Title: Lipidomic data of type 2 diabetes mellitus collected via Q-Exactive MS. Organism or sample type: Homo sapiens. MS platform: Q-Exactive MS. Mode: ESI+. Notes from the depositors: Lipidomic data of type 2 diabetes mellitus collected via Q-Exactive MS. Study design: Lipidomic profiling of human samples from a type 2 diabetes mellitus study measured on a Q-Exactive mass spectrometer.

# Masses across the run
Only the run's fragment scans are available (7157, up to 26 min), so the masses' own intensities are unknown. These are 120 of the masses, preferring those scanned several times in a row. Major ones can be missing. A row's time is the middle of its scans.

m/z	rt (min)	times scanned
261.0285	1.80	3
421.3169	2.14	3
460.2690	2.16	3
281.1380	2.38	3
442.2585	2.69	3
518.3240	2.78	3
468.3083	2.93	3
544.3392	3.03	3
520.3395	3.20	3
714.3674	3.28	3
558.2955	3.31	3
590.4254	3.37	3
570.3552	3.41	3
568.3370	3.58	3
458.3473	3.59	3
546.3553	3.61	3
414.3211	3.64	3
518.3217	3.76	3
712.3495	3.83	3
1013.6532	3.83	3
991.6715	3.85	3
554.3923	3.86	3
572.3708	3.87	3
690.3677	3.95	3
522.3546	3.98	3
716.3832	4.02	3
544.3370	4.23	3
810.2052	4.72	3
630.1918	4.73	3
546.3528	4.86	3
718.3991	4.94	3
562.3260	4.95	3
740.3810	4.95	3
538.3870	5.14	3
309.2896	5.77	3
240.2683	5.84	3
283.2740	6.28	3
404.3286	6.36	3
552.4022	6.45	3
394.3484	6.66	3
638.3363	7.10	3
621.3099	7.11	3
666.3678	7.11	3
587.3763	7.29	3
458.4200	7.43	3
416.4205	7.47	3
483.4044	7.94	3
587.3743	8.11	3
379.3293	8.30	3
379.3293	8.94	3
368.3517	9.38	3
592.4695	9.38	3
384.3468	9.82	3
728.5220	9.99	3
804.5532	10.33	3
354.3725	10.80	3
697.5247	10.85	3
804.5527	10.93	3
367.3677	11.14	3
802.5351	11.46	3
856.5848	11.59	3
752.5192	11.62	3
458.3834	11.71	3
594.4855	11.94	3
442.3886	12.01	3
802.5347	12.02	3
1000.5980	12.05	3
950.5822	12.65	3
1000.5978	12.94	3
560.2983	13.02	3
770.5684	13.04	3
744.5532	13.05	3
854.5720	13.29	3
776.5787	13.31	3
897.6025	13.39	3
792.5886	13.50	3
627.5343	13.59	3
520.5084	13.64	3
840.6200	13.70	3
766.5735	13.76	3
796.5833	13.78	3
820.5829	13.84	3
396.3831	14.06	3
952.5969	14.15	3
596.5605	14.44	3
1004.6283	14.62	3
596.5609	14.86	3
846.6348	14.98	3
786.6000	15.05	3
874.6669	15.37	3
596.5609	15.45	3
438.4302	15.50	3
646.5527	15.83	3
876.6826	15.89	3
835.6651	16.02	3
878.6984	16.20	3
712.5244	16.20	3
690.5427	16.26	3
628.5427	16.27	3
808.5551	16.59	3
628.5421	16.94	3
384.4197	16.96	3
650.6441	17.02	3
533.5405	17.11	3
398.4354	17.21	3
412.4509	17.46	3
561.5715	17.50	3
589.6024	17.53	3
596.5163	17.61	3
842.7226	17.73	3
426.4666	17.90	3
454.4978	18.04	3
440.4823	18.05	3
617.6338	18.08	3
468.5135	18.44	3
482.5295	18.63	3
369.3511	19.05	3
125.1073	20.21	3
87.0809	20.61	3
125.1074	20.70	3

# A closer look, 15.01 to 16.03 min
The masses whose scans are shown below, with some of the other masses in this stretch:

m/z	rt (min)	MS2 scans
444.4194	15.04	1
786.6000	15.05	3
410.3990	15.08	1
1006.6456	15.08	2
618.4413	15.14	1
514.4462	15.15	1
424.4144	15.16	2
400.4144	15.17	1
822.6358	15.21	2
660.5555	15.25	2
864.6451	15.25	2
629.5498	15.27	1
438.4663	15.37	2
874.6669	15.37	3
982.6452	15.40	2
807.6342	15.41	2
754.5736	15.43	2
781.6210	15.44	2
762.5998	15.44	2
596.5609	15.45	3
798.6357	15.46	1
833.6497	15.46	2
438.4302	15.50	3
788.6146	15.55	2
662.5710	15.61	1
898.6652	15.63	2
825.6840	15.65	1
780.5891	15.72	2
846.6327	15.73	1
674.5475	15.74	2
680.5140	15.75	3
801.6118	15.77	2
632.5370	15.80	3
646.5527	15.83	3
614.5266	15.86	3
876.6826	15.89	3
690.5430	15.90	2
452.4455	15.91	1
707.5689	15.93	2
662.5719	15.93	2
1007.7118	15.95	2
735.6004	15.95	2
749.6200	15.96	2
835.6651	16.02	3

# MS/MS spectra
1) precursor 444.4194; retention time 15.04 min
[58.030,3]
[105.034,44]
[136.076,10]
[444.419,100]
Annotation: Ion C30H54NO+, likely [M+H]+ of C30H53NO; structure open. (p = 0.98). Class: Benzene and substituted derivatives.
Peaks: 58.030: C2H4NO+; 105.034: C7H5O+; 136.076: C8H10NO+; 444.419: precursor
Candidates for C30H53NO [M+H]+, with the chance of each: CCCCCCCCCCCCCCCCCCCCCCN(C)C(=O)c1ccccc1 (in silico), p=0.18; something else, p=0.82

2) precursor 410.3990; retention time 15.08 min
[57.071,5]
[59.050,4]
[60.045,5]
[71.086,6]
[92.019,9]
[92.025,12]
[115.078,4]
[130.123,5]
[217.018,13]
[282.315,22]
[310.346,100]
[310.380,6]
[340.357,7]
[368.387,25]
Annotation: Low-mass fragments fit 92.025 C4H2N3+, 71.086 C5H11+. Formula: undetermined. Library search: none.

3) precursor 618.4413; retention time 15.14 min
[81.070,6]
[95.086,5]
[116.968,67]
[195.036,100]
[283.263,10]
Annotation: Low-mass fragments fit 95.086 C7H11+, 81.070 C6H9+. Formula: undetermined. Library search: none.

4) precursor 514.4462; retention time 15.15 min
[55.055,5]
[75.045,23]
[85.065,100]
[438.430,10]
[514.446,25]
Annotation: Ion formula probably C30H60NO5+. (p = 0.71).
Peaks: 55.055: C4H7+; 75.045: C3H7O2+; 85.065: C5H9O+; 438.430: C28H56NO2+; 514.446: precursor

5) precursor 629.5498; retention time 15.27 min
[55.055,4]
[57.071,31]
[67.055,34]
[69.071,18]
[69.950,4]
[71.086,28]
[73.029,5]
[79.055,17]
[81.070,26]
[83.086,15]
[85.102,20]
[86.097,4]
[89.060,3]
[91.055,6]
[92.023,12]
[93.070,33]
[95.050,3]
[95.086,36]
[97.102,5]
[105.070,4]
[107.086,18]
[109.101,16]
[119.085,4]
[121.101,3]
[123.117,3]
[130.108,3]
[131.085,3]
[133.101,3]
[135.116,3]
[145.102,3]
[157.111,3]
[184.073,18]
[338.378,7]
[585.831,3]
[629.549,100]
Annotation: Low-mass fragments fit 145.102 C11H13+, 133.101 C10H13+, 123.117 C9H15+, 119.085 C9H11+, 109.101 C8H13+, 107.086 C8H11+, 105.070 C8H9+, 97.102 C7H13+, 95.086 C7H11+, 95.050 C6H7O+, 93.070 C7H9+, 91.055 C7H7+, 89.060 C4H9O2+, 86.097 C5H12N+, 85.102 C6H13+, 83.086 C6H11+, 81.070 C6H9+, 79.055 C6H7+, 73.029 C3H5O2+, 69.071 C5H9+, 67.055 C5H7+, 55.055 C4H7+. Formula: undetermined. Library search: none.

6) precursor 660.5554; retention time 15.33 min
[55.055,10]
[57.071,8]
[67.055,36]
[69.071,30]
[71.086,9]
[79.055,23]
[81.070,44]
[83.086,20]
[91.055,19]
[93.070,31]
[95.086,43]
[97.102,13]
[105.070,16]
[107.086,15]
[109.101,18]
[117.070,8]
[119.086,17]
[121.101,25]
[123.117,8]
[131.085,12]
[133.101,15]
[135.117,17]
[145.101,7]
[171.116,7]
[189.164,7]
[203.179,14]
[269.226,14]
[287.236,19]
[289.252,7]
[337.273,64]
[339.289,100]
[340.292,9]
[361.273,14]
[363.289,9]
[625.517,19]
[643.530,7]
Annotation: DG 38:5, C41H70O5, [M+NH4]+; diacylglycerol by its class-specific fragments.
Peaks: 55.055: C4H7+; 57.071: C4H9+; 67.055: C5H7+; 69.071: C5H9+; 71.086: C5H11+; 79.055: C6H7+; 81.070: C6H9+; 83.086: C6H11+; 91.055: C7H7+; 93.070: C7H9+; 95.086: C7H11+; 97.102: C7H13+; 105.070: C8H9+; 107.086: C8H11+; 109.101: C8H13+; 117.070: C9H9+; 119.086: C9H11+; 121.101: C9H13+; 123.117: C9H15+; 131.085: C10H11+; 133.101: C10H13+; 135.117: C10H15+; 145.101: C11H13+; 189.164: C14H21+; 643.530: C41H71O5+

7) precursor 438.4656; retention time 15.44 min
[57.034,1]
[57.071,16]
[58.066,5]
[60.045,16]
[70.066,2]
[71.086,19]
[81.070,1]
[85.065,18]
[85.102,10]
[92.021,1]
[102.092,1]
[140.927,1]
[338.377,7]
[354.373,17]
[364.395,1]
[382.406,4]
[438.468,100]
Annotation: Composition C29H60NO+; not identified further. (p = 0.97).
Peaks: 57.034: C3H5O+; 57.071: C4H9+; 58.066: C3H8N+; 60.045: C2H6NO+; 70.066: C4H8N+; 71.086: C5H11+; 81.070: C6H9+; 85.065: C5H9O+; 85.102: C6H13+; 102.092: C5H12NO+; 364.395: C25H50N+; 382.406: C25H52NO+; 438.468: precursor

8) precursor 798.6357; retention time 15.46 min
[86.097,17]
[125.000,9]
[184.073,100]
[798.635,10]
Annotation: ether phosphatidylcholine; PC O-38:3; C46H88NO7P; [M+H]+.
Peaks: 86.097: C5H12N+; 125.000: C2H6O4P+; 184.073: C5H15NO4P+; 798.635: precursor

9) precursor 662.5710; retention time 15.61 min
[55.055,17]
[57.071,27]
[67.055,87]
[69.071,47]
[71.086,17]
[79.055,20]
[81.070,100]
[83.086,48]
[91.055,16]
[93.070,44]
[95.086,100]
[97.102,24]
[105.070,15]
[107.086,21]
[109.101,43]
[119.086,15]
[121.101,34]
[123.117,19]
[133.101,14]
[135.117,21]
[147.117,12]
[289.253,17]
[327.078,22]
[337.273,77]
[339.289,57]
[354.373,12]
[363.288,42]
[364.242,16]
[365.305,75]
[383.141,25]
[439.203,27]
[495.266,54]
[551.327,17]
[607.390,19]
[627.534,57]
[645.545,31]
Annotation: Composition C41H76NO5+; not identified further. (p = 1.00).
Peaks: 55.055: C4H7+; 57.071: C4H9+; 67.055: C5H7+; 69.071: C5H9+; 71.086: C5H11+; 79.055: C6H7+; 81.070: C6H9+; 83.086: C6H11+; 91.055: C7H7+; 93.070: C7H9+; 95.086: C7H11+; 97.102: C7H13+; 105.070: C8H9+; 107.086: C8H11+; 109.101: C8H13+; 119.086: C9H11+; 121.101: C9H13+; 123.117: C9H15+; 133.101: C10H13+; 135.117: C10H15+; 147.117: C11H15+; 289.253: C20H33O+; 354.373: C23H48NO+; 645.545: C41H73O5+

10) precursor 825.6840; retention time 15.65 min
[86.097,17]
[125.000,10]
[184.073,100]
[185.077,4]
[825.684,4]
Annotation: Composition C48H94N2O6P+; not identified further. (p = 0.99).
Peaks: 86.097: C5H12N+; 125.000: C2H6O4P+; 184.073: C5H15NO4P+; 825.684: precursor

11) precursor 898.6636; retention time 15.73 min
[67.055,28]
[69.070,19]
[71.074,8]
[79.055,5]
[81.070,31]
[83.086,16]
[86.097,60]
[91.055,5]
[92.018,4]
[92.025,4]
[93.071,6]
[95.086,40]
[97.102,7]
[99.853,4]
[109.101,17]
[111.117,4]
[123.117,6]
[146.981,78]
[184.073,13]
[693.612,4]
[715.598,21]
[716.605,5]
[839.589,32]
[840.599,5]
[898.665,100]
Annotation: [M+Na]+ of PC O-44:6, C52H94NO7P. Another ion of the same compound would help confirm this. (p = 0.91).
Peaks: 67.055: C5H7+; 69.070: C5H9+; 79.055: C6H7+; 81.070: C6H9+; 83.086: C6H11+; 86.097: C5H12N+; 91.055: C7H7+; 93.071: C7H9+; 95.086: C7H11+; 97.102: C7H13+; 109.101: C8H13+; 111.117: C8H15+; 123.117: C9H15+; 146.981: C2H5NaO4P+; 898.665: precursor

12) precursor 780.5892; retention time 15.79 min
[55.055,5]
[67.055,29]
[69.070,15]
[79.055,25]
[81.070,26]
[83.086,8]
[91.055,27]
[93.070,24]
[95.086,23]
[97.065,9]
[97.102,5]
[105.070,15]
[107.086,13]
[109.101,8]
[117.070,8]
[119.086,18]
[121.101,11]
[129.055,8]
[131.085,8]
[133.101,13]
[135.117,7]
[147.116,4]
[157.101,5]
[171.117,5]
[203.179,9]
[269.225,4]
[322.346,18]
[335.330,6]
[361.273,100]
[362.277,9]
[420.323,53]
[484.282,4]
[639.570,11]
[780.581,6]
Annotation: Composition C45H83NO7P+; not identified further. (p = 1.00). Class: Glycerophospholipids.
Peaks: 55.055: C4H7+; 67.055: C5H7+; 69.070: C5H9+; 79.055: C6H7+; 81.070: C6H9+; 83.086: C6H11+; 91.055: C7H7+; 93.070: C7H9+; 95.086: C7H11+; 97.065: C6H9O+; 97.102: C7H13+; 105.070: C8H9+; 107.086: C8H11+; 109.101: C8H13+; 117.070: C9H9+; 119.086: C9H11+; 121.101: C9H13+; 129.055: C6H9O3+; 131.085: C10H11+; 133.101: C10H13+; 135.117: C10H15+; 147.116: C11H15+; 157.101: C12H13+; 171.117: C13H15+; 203.179: C15H23+

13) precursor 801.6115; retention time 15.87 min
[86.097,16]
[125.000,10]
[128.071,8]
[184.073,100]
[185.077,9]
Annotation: Ion formula probably C44H86N2O8P+. Another ion of the same compound would help confirm this. (p = 0.72).
Peaks: 86.097: C5H12N+; 125.000: C2H6O4P+; 128.071: C6H10NO2+; 184.073: C5H15NO4P+

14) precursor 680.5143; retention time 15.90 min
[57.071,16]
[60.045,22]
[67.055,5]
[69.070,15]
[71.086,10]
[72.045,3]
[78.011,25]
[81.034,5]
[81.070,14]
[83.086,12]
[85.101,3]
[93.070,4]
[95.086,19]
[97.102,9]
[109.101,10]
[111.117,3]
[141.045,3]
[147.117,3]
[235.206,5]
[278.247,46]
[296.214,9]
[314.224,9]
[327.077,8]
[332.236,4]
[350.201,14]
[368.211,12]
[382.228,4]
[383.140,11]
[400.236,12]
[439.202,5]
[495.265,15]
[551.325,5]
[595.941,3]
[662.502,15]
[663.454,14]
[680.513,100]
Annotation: Low-mass fragments fit 147.117 C11H15+, 141.045 C9H5N2+, 111.117 C8H15+, 109.101 C8H13+, 97.102 C7H13+, 95.086 C7H11+, 93.070 C7H9+, 85.101 C6H13+, 83.086 C6H11+, 81.070 C6H9+, 81.034 C5H5O+, 72.045 C3H6NO+, 71.086 C5H11+, 69.070 C5H9+, 67.055 C5H7+. Formula: undetermined. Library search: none.

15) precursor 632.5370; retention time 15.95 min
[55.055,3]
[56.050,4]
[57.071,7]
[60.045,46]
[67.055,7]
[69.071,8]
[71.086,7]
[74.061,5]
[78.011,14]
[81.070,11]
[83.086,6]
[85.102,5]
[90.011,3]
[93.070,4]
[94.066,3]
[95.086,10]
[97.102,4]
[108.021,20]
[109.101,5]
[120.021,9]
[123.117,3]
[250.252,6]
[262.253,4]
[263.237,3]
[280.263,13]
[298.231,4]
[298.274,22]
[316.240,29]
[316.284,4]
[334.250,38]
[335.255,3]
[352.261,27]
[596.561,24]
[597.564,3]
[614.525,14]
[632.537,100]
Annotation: Mass differences fit HCl to 596.561. Low-mass fragments fit 123.117 C9H15+, 109.101 C8H13+, 97.102 C7H13+, 95.086 C7H11+, 94.066 C6H8N+, 93.070 C7H9+, 85.102 C6H13+, 83.086 C6H11+, 81.070 C6H9+, 74.061 C3H8NO+, 71.086 C5H11+, 69.071 C5H9+, 67.055 C5H7+. Formula: undetermined. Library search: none.

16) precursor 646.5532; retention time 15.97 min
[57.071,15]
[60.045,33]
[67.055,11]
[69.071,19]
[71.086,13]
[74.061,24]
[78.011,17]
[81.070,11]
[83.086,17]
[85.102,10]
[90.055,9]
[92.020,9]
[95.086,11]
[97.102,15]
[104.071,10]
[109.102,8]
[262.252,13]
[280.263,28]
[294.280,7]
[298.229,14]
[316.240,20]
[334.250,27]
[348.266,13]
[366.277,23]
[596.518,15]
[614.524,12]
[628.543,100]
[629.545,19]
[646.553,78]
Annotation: Low-mass fragments fit 109.102 C8H13+, 104.071 C4H10NO2+, 97.102 C7H13+, 95.086 C7H11+, 90.055 C3H8NO2+, 85.102 C6H13+, 83.086 C6H11+, 81.070 C6H9+, 74.061 C3H8NO+, 71.086 C5H11+, 69.071 C5H9+, 67.055 C5H7+. Formula: undetermined. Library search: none.

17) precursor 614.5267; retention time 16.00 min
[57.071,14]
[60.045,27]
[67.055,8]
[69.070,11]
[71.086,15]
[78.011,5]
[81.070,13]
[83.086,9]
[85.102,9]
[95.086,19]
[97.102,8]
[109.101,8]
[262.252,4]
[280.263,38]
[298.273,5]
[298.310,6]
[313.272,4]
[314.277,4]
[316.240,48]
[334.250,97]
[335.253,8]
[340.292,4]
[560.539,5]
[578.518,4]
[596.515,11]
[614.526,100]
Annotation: Low-mass fragments fit 109.101 C8H13+, 97.102 C7H13+, 95.086 C7H11+, 85.102 C6H13+, 83.086 C6H11+, 81.070 C6H9+, 71.086 C5H11+, 69.070 C5H9+, 67.055 C5H7+. Formula: undetermined. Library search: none.

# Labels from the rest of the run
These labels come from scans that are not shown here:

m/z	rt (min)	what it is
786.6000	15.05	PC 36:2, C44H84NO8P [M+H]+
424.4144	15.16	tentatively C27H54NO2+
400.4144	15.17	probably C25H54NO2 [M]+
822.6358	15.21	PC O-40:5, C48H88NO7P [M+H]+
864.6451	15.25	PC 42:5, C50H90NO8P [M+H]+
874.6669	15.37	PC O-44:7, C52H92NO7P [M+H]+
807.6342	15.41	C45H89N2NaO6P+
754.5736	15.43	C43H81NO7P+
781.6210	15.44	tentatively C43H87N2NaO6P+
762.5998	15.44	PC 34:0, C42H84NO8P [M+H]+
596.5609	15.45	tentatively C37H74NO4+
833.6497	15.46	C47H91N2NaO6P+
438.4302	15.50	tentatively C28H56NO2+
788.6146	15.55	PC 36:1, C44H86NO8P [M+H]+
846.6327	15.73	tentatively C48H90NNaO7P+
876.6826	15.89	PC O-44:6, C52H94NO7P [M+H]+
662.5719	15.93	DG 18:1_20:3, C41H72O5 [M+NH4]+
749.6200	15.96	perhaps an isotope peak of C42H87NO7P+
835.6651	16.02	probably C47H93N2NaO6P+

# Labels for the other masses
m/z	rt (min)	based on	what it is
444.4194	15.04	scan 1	probably C30H53NO [M+H]+
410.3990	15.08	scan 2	unassigned
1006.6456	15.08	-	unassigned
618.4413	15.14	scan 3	unassigned
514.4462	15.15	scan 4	tentatively C30H60NO5+
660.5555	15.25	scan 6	DG 38:5, C41H70O5 [M+NH4]+
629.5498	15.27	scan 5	unassigned
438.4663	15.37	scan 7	C29H60NO+
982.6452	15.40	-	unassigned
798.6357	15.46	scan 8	PC O-38:3, C46H88NO7P [M+H]+
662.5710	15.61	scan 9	C41H76NO5+
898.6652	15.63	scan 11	likely PC O-44:6, C52H94NO7P [M+Na]+
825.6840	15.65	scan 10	C48H94N2O6P+
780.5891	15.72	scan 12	C45H83NO7P+
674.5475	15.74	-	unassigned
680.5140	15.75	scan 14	unassigned
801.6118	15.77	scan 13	tentatively C44H86N2O8P+
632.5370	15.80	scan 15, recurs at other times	unassigned (perhaps background, or a peak's tail)
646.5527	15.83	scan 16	unassigned
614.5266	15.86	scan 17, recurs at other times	unassigned (perhaps background, or a peak's tail)
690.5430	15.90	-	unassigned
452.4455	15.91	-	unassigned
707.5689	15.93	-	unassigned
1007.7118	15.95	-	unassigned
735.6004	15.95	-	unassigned